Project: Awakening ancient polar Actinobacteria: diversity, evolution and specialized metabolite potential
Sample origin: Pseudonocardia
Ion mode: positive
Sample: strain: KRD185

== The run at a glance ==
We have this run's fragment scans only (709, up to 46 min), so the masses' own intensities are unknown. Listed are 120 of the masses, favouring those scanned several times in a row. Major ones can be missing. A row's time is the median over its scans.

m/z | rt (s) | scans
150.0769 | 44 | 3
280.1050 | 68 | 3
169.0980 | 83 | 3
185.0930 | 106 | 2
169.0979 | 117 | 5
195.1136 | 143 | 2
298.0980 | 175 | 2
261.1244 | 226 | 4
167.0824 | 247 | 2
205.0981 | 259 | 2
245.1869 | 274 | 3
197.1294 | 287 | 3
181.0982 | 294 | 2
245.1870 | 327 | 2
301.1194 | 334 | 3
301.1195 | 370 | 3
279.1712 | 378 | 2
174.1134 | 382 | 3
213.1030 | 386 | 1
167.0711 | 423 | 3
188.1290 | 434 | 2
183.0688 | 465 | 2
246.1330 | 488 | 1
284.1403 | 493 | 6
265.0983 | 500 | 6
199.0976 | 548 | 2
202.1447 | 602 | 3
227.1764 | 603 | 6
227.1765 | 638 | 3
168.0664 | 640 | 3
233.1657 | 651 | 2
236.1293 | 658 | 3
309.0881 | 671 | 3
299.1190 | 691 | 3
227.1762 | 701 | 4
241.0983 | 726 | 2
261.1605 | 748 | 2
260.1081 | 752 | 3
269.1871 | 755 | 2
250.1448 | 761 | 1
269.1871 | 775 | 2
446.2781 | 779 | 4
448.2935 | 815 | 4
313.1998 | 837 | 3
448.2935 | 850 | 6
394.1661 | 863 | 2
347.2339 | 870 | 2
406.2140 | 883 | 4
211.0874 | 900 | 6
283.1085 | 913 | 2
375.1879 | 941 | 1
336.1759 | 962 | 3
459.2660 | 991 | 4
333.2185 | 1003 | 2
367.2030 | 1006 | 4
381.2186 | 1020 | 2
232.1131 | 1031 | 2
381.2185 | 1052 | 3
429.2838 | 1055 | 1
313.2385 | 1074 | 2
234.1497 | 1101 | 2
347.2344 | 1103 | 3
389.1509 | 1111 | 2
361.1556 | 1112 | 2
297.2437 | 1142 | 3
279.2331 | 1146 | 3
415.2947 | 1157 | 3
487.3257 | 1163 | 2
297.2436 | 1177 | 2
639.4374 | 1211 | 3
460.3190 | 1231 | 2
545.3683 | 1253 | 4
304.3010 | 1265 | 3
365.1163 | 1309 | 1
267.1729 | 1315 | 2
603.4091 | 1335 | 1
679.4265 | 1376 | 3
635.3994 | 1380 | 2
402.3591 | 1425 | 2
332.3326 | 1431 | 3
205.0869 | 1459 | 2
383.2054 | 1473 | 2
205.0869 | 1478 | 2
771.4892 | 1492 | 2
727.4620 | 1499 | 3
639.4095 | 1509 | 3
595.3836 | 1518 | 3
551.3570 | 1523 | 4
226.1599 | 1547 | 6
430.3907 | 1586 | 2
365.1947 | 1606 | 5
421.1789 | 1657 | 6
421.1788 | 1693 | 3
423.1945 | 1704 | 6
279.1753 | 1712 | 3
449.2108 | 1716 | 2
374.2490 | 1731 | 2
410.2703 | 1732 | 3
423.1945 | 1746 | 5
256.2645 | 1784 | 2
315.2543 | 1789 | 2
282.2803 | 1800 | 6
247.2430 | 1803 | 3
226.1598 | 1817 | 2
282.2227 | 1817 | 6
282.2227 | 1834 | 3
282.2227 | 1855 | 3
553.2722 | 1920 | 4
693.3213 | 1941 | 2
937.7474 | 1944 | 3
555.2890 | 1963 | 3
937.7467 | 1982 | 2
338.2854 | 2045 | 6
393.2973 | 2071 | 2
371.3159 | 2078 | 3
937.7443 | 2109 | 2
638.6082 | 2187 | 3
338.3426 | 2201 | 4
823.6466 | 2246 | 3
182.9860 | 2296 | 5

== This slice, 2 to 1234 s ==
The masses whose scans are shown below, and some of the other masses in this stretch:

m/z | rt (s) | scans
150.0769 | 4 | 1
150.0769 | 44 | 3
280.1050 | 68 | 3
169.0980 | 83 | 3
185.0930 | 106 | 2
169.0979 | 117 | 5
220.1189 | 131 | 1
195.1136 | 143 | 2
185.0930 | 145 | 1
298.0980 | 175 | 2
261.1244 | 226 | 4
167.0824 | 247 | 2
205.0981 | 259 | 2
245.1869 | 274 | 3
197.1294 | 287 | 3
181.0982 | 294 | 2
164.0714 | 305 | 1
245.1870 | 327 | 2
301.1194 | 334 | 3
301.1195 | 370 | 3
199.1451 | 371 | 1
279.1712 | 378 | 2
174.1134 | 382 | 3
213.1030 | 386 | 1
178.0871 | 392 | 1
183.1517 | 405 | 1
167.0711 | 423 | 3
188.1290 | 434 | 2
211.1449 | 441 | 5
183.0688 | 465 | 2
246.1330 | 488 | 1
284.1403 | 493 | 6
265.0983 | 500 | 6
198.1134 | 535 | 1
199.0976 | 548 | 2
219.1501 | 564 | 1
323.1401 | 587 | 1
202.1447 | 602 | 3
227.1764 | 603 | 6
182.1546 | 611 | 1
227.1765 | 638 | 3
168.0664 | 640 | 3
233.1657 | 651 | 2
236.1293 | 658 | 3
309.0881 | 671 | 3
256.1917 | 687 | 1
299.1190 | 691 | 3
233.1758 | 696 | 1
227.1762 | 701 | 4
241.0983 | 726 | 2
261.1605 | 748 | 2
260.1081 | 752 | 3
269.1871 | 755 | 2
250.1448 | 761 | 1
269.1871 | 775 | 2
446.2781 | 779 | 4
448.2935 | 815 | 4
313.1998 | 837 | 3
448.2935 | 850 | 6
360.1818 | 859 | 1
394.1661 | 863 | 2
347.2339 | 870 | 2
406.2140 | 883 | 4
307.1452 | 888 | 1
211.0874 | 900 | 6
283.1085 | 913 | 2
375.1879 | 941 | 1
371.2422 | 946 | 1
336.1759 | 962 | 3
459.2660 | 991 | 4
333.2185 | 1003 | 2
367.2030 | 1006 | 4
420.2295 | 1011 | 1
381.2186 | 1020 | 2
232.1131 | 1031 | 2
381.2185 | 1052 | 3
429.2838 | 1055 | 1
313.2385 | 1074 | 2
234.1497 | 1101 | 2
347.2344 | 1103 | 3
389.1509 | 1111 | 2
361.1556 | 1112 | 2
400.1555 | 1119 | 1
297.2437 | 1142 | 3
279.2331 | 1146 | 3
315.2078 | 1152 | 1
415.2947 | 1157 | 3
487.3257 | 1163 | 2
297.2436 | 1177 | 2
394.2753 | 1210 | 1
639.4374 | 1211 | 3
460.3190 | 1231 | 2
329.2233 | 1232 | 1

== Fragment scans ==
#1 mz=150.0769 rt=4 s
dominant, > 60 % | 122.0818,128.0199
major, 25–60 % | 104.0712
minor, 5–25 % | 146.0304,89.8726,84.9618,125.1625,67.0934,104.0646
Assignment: The ion is C5H12NO4+.
Ranked candidates for C5H11NO4 [M+H]+:
- N-(2,3,4-trihydroxybutyl)formamide, O=CNCC(O)C(O)CO 10%
- O=CON(CCO)CCO (in silico) 4%
- N-[1,3-dihydroxy-2-(hydroxymethyl)propan-2-yl]formamide, O=CNC(CO)(CO)CO 3%
- other 83%
Peaks:
- m/z 104.0712 C4H10NO2+ (loss of CH2O2)
- m/z 122.0818 C4H12NO3+ (loss of CO)

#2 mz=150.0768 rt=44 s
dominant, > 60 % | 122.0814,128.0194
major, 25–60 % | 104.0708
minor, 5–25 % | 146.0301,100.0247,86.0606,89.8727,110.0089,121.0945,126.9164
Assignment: The ion is C5H12NO4+.
Ranked candidates for C5H11NO4 [M+H]+:
- N-(2,3,4-trihydroxybutyl)formamide, O=CNCC(O)C(O)CO 9%
- O=CON(CCO)CCO (in silico) 4%
- N-[1,3-dihydroxy-2-(hydroxymethyl)propan-2-yl]formamide, O=CNC(CO)(CO)CO 3%
- other 84%
Peaks:
- m/z 86.0606 C4H8NO+ (loss of CH2O2 + H2O)
- m/z 104.0708 C4H10NO2+ (loss of CH2O2)
- m/z 122.0814 C4H12NO3+ (loss of CO)

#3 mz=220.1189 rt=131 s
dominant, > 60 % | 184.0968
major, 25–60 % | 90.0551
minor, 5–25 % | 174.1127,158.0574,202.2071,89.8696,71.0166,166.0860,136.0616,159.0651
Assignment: [M+H]+ of C9H17NO5; a weak lead is pantothenic acid, CC(C)(CO)C(O)C(=O)NCCC(=O)O or something close to it.
Ranked candidates for C9H17NO5 [M+H]+:
- pantothenic acid, CC(C)(CO)C(O)C(=O)NCCC(=O)O 49%
- 2-[(2,4-dihydroxy-3,3-dimethylbutanoyl)amino]propanoic acid, CC(NC(=O)C(O)C(C)(C)CO)C(=O)O 3%
- other 48%
Peaks:
- m/z 90.0551 C3H8NO2+
- m/z 136.0616 C4H10NO4+ (loss of C5H8O)
- m/z 159.0651 C7H11O4+ (loss of C2H7NO)
- m/z 166.0860 C9H12NO2+ (loss of 3 H2O)
- m/z 174.1127 C8H16NO3+ (loss of CH2O2)
- m/z 184.0968 C9H14NO3+ (loss of 2 H2O)

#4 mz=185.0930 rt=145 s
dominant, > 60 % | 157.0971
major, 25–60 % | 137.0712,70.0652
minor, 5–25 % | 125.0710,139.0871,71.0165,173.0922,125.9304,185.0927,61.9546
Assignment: Best ion formula, uncertain: C8H13N2O3+. This spectrum alone may not be enough to confirm it.
Ranked candidates for C8H12N2O3 [M+H]+:
- O=C1NC(CO)C(=O)N2CCCC12 27%
- O=C1C(CO)NC(=O)N2CCCC12 3%
- other 70%
Peaks:
- m/z 70.0652 C4H8N+
- m/z 125.0710 C6H9N2O+ (loss of C2H4O2)
- m/z 137.0712 C7H9N2O+ (loss of CH4O2)
- m/z 139.0871 C7H11N2O+ (loss of CH2O2)
- m/z 157.0971 C7H13N2O2+ (loss of CO)
- m/z 185.0927 precursor

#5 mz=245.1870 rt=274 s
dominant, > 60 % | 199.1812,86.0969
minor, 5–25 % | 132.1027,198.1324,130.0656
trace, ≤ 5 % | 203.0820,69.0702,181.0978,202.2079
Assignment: Ion C12H25N2O3+, likely [M+H]+ of C12H24N2O3; structure open.
Ranked candidates for C12H24N2O3 [M+H]+:
- H-Leu-Ile-OH, CCC(C)C(NC(=O)C(N)CC(C)C)C(=O)O 7%
- Isoleucylisoleucine, CCC(C)C(N)C(=O)NC(C(=O)O)C(C)CC 7%
- Leucylleucine, CC(C)CC(N)C(=O)NC(CC(C)C)C(=O)O 5%
- H-Ile-Leu-OH, CCC(C)C(N)C(=O)NC(CC(C)C)C(=O)O 4%
- other 77%
Peaks:
- m/z 69.0702 C5H9+
- m/z 86.0969 C5H12N+
- m/z 130.0656 C9H8N+
- m/z 132.1027 C6H14NO2+
- m/z 199.1812 C11H23N2O+ (loss of CH2O2)

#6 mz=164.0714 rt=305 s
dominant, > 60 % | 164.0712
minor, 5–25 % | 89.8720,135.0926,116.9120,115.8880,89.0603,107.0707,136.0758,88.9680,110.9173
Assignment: Best ion formula, uncertain: C9H10NO2+. A better scan would help confirm this.

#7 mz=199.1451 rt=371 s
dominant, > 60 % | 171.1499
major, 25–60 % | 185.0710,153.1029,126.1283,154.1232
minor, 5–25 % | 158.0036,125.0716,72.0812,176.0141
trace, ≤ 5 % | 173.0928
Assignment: Ion C10H19N2O2+, likely [M+H]+ of C10H18N2O2; structure open.
Ranked candidates for C10H18N2O2 [M+H]+:
- 3,6-Diisopropylpiperazine-2,5-dione, CC(C)C1NC(=O)C(C(C)C)NC1=O 30%
- other 70%
Peaks:
- m/z 72.0812 C4H10N+
- m/z 125.0716 C6H9N2O+ (loss of C4H10O)
- m/z 126.1283 C8H16N+ (loss of C2H3NO2)
- m/z 153.1029 C8H13N2O+ (loss of C2H6O)
- m/z 154.1232 C9H16NO+ (loss of CH3NO)
- m/z 171.1499 C9H19N2O+ (loss of CO)

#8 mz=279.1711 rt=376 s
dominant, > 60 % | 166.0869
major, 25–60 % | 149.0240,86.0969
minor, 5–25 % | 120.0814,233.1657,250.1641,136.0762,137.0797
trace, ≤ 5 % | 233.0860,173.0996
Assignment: Ion C15H23N2O3+, likely [M+H]+ of C15H22N2O3; structure open.
Ranked candidates for C15H22N2O3 [M+H]+:
- H-Leu-Phe-OH, CC(C)CC(N)C(=O)NC(Cc1ccccc1)C(=O)O 10%
- H-Ile-Phe, CCC(C)C(N)C(=O)NC(Cc1ccccc1)C(=O)O 4%
- other 86%
Peaks:
- m/z 86.0969 C5H12N+
- m/z 120.0814 C8H10N+
- m/z 136.0762 C8H10NO+
- m/z 149.0240 C8H5O3+
- m/z 166.0869 C9H12NO2+
- m/z 233.1657 C14H21N2O+ (loss of CH2O2)

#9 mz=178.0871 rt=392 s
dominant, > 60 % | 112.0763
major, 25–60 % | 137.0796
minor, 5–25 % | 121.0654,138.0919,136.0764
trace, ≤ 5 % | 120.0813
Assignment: The ion is C10H12NO2+.
Peaks:
- m/z 112.0763 C6H10NO+ (loss of C4H2O)
- m/z 120.0813 C8H10N+ (loss of C2H2O2)
- m/z 121.0654 C8H9O+ (loss of C2H3NO)
- m/z 136.0764 C8H10NO+ (loss of C2H2O)

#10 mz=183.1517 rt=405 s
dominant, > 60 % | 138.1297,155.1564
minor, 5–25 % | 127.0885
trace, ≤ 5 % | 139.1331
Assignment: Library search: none. No confident formula. Losses from the precursor: CO to 155.1564, CH3NO to 138.1297, C4H8 to 127.0885.

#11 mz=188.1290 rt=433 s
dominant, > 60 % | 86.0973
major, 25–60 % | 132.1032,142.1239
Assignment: Best ion formula, uncertain: C9H18NO3+. This spectrum alone may not be enough to confirm it.
Peaks:
- m/z 86.0973 C5H12N+
- m/z 132.1032 C6H14NO2+ (loss of C3H4O)

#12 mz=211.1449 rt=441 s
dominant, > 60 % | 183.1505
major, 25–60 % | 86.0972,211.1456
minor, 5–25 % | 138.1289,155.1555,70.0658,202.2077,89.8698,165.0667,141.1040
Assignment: Ion C11H19N2O2+, likely [M+H]+ of C11H18N2O2; structure open.
Ranked candidates for C11H18N2O2 [M+H]+:
- Cyclo(proline-leucine), CC(C)CC1NC(=O)C2CCCN2C1=O 25%
- other 75%
Peaks:
- m/z 70.0658 C4H8N+
- m/z 86.0972 C5H12N+
- m/z 138.1289 C9H16N+ (loss of C2H3NO2)
- m/z 155.1555 C9H19N2+ (loss of C2O2)
- m/z 183.1505 C10H19N2O+ (loss of CO)
- m/z 211.1456 precursor

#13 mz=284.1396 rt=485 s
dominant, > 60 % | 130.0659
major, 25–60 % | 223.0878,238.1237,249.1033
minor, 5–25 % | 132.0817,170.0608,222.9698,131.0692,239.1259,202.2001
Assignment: Likely cyclo(L-Trp-L-Pro), O=C1NC(Cc2c[nH]c3ccccc23)C(=O)N2CCCC12 or a close isomer (C16H17N3O2, [M+H]+). A better scan would help confirm this.
Peaks:
- m/z 130.0659 C9H8N+
- m/z 132.0817 C9H10N+
- m/z 170.0608 C11H8NO+
- m/z 223.0878 C14H11N2O+ (loss of C2H7NO)
- m/z 249.1033 C16H13N2O+ (loss of H2O + NH3)

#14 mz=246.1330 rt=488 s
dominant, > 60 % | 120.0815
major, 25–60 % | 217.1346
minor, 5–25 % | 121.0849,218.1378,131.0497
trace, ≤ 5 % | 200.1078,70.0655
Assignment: Best ion formula, uncertain: C14H17N2O2+. What was isolated is the M+1 isotope of that ion.

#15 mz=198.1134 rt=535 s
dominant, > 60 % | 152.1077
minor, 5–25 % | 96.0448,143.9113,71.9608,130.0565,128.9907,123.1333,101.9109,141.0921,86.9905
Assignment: The ion is C10H16NO3+.
Peaks:
- m/z 96.0448 C5H6NO+
- m/z 141.0921 C8H13O2+ (loss of C2H3NO)
- m/z 152.1077 C9H14NO+ (loss of CH2O2)

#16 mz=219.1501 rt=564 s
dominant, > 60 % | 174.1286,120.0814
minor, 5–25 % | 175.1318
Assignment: The ion is C13H19N2O+.
Peaks:
- m/z 120.0814 C8H10N+ (loss of C5H9NO)
- m/z 174.1286 C12H16N+ (loss of CH3NO)

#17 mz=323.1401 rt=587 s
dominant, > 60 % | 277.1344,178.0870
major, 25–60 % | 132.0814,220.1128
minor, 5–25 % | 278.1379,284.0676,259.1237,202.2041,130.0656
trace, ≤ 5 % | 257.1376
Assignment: Ion C19H19N2O3+, likely [M+H]+ of C19H18N2O3; structure open. Likely class: Carboxylic acids and derivatives.
Peaks:
- m/z 130.0656 C9H8N+
- m/z 132.0814 C9H10N+
- m/z 178.0870 C10H12NO2+
- m/z 220.1128 C16H14N+
- m/z 259.1237 C18H15N2+ (loss of CH2O2 + H2O)
- m/z 277.1344 C18H17N2O+ (loss of CH2O2)

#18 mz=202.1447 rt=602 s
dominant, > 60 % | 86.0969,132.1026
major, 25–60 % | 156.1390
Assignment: Ion C10H20NO3+, likely [M+H]+ of C10H19NO3; structure open.
Peaks:
- m/z 86.0969 C5H12N+
- m/z 132.1026 C6H14NO2+ (loss of C4H6O)
- m/z 156.1390 C9H18NO+ (loss of CH2O2)

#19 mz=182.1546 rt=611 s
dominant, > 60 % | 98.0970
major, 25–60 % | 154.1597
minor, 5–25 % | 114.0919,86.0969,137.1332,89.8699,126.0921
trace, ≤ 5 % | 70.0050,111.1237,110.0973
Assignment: The ion is C11H20NO+.
Peaks:
- m/z 86.0969 C5H12N+ (loss of C6H8O)
- m/z 98.0970 C6H12N+ (loss of C5H8O)
- m/z 114.0919 C6H12NO+ (loss of C5H8)
- m/z 126.0921 C7H12NO+ (loss of C4H8)
- m/z 137.1332 C10H17+ (loss of CH3NO)
- m/z 154.1597 C10H20N+ (loss of CO)

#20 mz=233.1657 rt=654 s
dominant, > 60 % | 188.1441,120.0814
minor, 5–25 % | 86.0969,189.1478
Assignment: The ion is C14H21N2O+.
Peaks:
- m/z 86.0969 C5H12N+
- m/z 120.0814 C8H10N+
- m/z 188.1441 C13H18N+ (loss of CH3NO)

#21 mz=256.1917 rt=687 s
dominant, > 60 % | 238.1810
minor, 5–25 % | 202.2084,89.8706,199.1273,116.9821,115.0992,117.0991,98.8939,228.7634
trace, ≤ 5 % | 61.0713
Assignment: The ion is C14H26NO3+.
Peaks:
- m/z 238.1810 C14H24NO2+ (loss of H2O)

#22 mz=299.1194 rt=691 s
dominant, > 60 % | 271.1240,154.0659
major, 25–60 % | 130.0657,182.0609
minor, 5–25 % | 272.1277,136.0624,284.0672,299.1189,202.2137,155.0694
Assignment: The ion is C20H15N2O+.
Peaks:
- m/z 130.0657 C9H8N+
- m/z 136.0624 C7H8N2O+•
- m/z 154.0659 C11H8N+
- m/z 182.0609 C12H8NO+
- m/z 271.1240 C19H15N2+ (loss of CO)
- m/z 299.1189 precursor

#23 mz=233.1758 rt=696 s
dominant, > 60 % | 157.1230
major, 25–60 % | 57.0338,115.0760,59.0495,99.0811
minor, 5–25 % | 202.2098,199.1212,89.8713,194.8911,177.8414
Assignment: Best ion formula, uncertain: C12H25O4+. This spectrum alone may not be enough to confirm it.
Peaks:
- m/z 57.0338 C3H5O+
- m/z 59.0495 C3H7O+
- m/z 99.0811 C6H11O+
- m/z 115.0760 C6H11O2+
- m/z 157.1230 C9H17O2+ (loss of C3H8O2)

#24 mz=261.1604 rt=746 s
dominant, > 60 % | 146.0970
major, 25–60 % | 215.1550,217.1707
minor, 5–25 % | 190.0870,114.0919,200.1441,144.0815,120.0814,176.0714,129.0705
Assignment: Ion C15H21N2O2+; neutral C15H20N2O2, RDBE 7; structure open.
Peaks:
- m/z 114.0919 C6H12NO+
- m/z 120.0814 C8H10N+
- m/z 129.0705 C10H9+
- m/z 144.0815 C10H10N+
- m/z 146.0970 C10H12N+
- m/z 176.0714 C10H10NO2+ (loss of C5H11N)
- m/z 190.0870 C11H12NO2+ (loss of C4H9N)
- m/z 200.1441 C14H18N+ (loss of CH3NO2)
- m/z 215.1550 C14H19N2+ (loss of CH2O2)
- m/z 217.1707 C14H21N2+ (loss of CO2)

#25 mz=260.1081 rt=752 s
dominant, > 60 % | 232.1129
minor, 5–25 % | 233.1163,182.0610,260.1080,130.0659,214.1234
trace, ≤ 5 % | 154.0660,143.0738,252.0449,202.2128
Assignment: The ion is C18H14NO+.
Ranked candidates:
- O=C(C=Cc1ccccc1)c1ccnc2ccccc12 as [M+H]+ (in silico) 8%
- 2-hydroxy-N-naphthalen-2-yl-2-phenylacetamide, O=C(Nc1ccc2ccccc2c1)C(O)c1ccccc1 as [M+H-H2O]+ 4%
- other 88%
Peaks:
- m/z 130.0659 C9H8N+
- m/z 182.0610 C12H8NO+ (loss of C6H6)
- m/z 232.1129 C17H14N+ (loss of CO)
- m/z 260.1080 precursor

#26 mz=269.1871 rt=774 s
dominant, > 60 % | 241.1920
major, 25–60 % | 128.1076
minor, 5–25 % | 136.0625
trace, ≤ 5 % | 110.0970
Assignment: The ion is C14H25N2O3+.
Peaks:
- m/z 128.1076 C7H14NO+
- m/z 136.0625 C7H8N2O+•
- m/z 241.1920 C13H25N2O2+ (loss of CO)

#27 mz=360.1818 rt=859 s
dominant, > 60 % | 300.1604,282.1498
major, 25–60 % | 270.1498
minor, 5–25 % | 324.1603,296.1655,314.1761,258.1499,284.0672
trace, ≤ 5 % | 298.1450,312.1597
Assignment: Ion C20H26NO5+, likely [M+H]+ of C20H25NO5; structure open.
Peaks:
- m/z 258.1499 C16H20NO2+
- m/z 270.1498 C17H20NO2+ (loss of C3H6O3)
- m/z 282.1498 C18H20NO2+ (loss of C2H6O3)
- m/z 296.1655 C19H22NO2+ (loss of CH2O2 + H2O)
- m/z 300.1604 C18H22NO3+ (loss of C2H4O2)
- m/z 314.1761 C19H24NO3+ (loss of CH2O2)
- m/z 324.1603 C20H22NO3+ (loss of 2 H2O)

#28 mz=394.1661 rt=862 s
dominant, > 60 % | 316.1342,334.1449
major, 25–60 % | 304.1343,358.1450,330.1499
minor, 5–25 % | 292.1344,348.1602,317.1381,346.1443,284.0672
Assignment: Ion C23H24NO5+, likely [M+H]+ of C23H23NO5; structure open.
Peaks:
- m/z 292.1344 C19H18NO2+
- m/z 304.1343 C20H18NO2+ (loss of C3H6O3)
- m/z 316.1342 C21H18NO2+ (loss of C2H6O3)
- m/z 330.1499 C22H20NO2+ (loss of CH2O2 + H2O)
- m/z 334.1449 C21H20NO3+ (loss of C2H4O2)
- m/z 346.1443 C22H20NO3+ (loss of CH4O2)
- m/z 348.1602 C22H22NO3+ (loss of CH2O2)
- m/z 358.1450 C23H20NO3+ (loss of 2 H2O)

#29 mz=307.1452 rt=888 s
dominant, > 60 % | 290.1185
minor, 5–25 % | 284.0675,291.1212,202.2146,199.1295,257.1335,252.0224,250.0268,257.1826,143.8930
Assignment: Best ion formula, uncertain: C19H19N2O2+.
Peaks:
- m/z 290.1185 C19H16NO2+ (loss of NH3)

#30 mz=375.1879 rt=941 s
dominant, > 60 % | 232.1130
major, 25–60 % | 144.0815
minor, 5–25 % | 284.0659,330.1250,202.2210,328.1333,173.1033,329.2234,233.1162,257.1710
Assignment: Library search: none. No confident formula. By mass alone: 173.1033 C6H13N4O2+, 144.0815 C10H10N+.

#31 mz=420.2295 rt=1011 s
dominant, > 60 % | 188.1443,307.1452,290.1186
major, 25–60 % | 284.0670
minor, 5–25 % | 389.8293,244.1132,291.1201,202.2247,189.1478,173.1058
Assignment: Ion C25H30N3O3+, likely [M+H]+ of C25H29N3O3; structure open.
Peaks:
- m/z 188.1443 C13H18N+
- m/z 244.1132 C18H14N+
- m/z 290.1186 C19H16NO2+
- m/z 307.1452 C19H19N2O2+

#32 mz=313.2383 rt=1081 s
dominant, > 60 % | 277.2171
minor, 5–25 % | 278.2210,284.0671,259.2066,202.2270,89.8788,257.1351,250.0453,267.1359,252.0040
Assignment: Ion C18H33O4+, likely [M+H]+ of C18H32O4; structure open.
Peaks:
- m/z 259.2066 C18H27O+ (loss of 3 H2O)
- m/z 277.2171 C18H29O2+ (loss of 2 H2O)

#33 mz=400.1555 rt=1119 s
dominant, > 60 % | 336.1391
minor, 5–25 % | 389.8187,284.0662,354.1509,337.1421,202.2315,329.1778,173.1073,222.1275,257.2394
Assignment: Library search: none. No confident formula. Losses from the precursor: CH2O2 + H2O to 336.1391. By mass alone: 173.1073 C11H13N2+.

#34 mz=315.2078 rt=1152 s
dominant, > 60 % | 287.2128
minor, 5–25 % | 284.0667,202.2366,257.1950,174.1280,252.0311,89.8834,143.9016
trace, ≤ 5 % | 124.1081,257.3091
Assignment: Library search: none. No confident formula. Losses from the precursor: CO to 287.2128. By mass alone: 174.1280 C12H16N+.

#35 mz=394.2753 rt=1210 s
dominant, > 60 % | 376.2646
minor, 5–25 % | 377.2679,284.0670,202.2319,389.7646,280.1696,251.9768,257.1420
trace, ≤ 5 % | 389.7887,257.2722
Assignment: Best ion formula, uncertain: C26H36NO2+.
Peaks:
- m/z 280.1696 C19H22NO+
- m/z 376.2646 C26H34NO+ (loss of H2O)

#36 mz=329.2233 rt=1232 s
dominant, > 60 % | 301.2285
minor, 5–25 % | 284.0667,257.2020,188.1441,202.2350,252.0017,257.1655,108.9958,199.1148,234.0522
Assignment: Best ion formula, uncertain: C20H29N2O2+.
Peaks:
- m/z 188.1441 C13H18N+
- m/z 257.1655 C16H21N2O+ (loss of C4H8O)
- m/z 257.2020 C17H25N2+ (loss of C3H4O2)
- m/z 301.2285 C19H29N2O+ (loss of CO)

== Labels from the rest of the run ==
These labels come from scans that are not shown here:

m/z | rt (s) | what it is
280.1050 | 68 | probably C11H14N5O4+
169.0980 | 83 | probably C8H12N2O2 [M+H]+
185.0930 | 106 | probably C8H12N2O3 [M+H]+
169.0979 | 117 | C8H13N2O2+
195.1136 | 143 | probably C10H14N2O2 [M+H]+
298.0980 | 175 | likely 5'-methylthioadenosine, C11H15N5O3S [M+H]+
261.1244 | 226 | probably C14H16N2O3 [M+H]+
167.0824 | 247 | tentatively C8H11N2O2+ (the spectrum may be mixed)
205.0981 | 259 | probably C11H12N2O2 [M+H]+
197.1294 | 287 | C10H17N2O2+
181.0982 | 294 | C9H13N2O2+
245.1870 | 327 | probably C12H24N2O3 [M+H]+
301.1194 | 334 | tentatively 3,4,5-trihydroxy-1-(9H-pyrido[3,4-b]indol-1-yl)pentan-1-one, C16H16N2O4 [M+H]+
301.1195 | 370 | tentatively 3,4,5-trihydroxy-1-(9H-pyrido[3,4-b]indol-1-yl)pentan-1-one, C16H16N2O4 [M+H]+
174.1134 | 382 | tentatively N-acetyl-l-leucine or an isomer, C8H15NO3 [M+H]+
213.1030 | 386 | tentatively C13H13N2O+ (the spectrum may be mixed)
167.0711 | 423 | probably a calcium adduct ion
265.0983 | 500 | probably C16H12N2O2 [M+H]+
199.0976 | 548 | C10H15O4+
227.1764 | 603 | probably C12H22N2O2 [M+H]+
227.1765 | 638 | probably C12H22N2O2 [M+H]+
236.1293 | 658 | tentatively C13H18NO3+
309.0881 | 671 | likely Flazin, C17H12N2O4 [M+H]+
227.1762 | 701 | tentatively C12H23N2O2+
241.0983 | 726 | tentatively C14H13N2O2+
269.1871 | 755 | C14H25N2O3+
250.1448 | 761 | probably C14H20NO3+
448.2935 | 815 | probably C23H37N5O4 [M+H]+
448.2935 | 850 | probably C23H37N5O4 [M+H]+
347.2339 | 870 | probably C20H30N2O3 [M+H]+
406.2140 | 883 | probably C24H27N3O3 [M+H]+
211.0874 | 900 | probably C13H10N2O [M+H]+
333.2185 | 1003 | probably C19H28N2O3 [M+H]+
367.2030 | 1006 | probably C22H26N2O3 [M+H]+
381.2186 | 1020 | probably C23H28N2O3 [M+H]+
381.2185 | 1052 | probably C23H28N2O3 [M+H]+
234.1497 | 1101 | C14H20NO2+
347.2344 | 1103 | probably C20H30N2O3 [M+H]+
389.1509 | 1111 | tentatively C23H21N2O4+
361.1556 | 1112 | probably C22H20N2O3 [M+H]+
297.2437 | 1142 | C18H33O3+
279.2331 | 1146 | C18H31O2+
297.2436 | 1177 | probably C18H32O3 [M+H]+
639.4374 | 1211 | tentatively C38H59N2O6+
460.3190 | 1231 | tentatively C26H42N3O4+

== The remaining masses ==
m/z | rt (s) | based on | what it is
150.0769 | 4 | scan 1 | C5H12NO4+
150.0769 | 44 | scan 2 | C5H12NO4+
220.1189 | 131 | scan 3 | tentatively pantothenic acid or an isomer, C9H17NO5 [M+H]+
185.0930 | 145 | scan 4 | tentatively C8H13N2O3+
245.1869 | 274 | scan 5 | probably C12H24N2O3 [M+H]+
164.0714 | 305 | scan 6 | tentatively C9H10NO2+
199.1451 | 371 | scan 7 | probably C10H18N2O2 [M+H]+
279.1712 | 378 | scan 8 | probably C15H22N2O3 [M+H]+
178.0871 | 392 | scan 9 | C10H12NO2+
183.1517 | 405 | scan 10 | not assigned
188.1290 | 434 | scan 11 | tentatively C9H18NO3+
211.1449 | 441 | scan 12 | probably C11H18N2O2 [M+H]+
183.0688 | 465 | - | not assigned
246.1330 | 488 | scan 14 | perhaps an isotope peak of C14H17N2O2+
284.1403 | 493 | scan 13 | likely cyclo(L-Trp-L-Pro) or an isomer, C16H17N3O2 [M+H]+
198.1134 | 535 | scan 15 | C10H16NO3+
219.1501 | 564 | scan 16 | C13H19N2O+
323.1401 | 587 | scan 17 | probably C19H18N2O3 [M+H]+
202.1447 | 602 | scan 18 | probably C10H19NO3 [M+H]+
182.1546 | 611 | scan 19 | C11H20NO+
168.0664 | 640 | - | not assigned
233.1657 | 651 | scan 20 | C14H21N2O+
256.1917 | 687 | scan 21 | C14H26NO3+
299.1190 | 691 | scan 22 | C20H15N2O+
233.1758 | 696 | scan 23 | tentatively C12H25O4+
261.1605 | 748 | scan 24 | C15H21N2O2+
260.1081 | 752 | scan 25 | C18H14NO+
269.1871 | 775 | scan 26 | C14H25N2O3+
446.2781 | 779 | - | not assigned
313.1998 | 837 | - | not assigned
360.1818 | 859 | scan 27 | probably C20H25NO5 [M+H]+
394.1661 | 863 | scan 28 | probably C23H23NO5 [M+H]+
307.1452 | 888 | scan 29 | tentatively C19H19N2O2+
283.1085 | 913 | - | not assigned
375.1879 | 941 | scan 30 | not assigned
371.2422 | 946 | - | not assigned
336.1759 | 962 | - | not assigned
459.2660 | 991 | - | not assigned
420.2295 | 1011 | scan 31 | probably C25H29N3O3 [M+H]+
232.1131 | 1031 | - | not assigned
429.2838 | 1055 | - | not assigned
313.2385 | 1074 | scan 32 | probably C18H32O4 [M+H]+
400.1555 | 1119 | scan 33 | not assigned
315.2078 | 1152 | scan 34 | not assigned
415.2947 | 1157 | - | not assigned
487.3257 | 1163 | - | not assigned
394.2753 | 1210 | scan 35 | tentatively C26H36NO2+
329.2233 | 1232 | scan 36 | tentatively C20H29N2O2+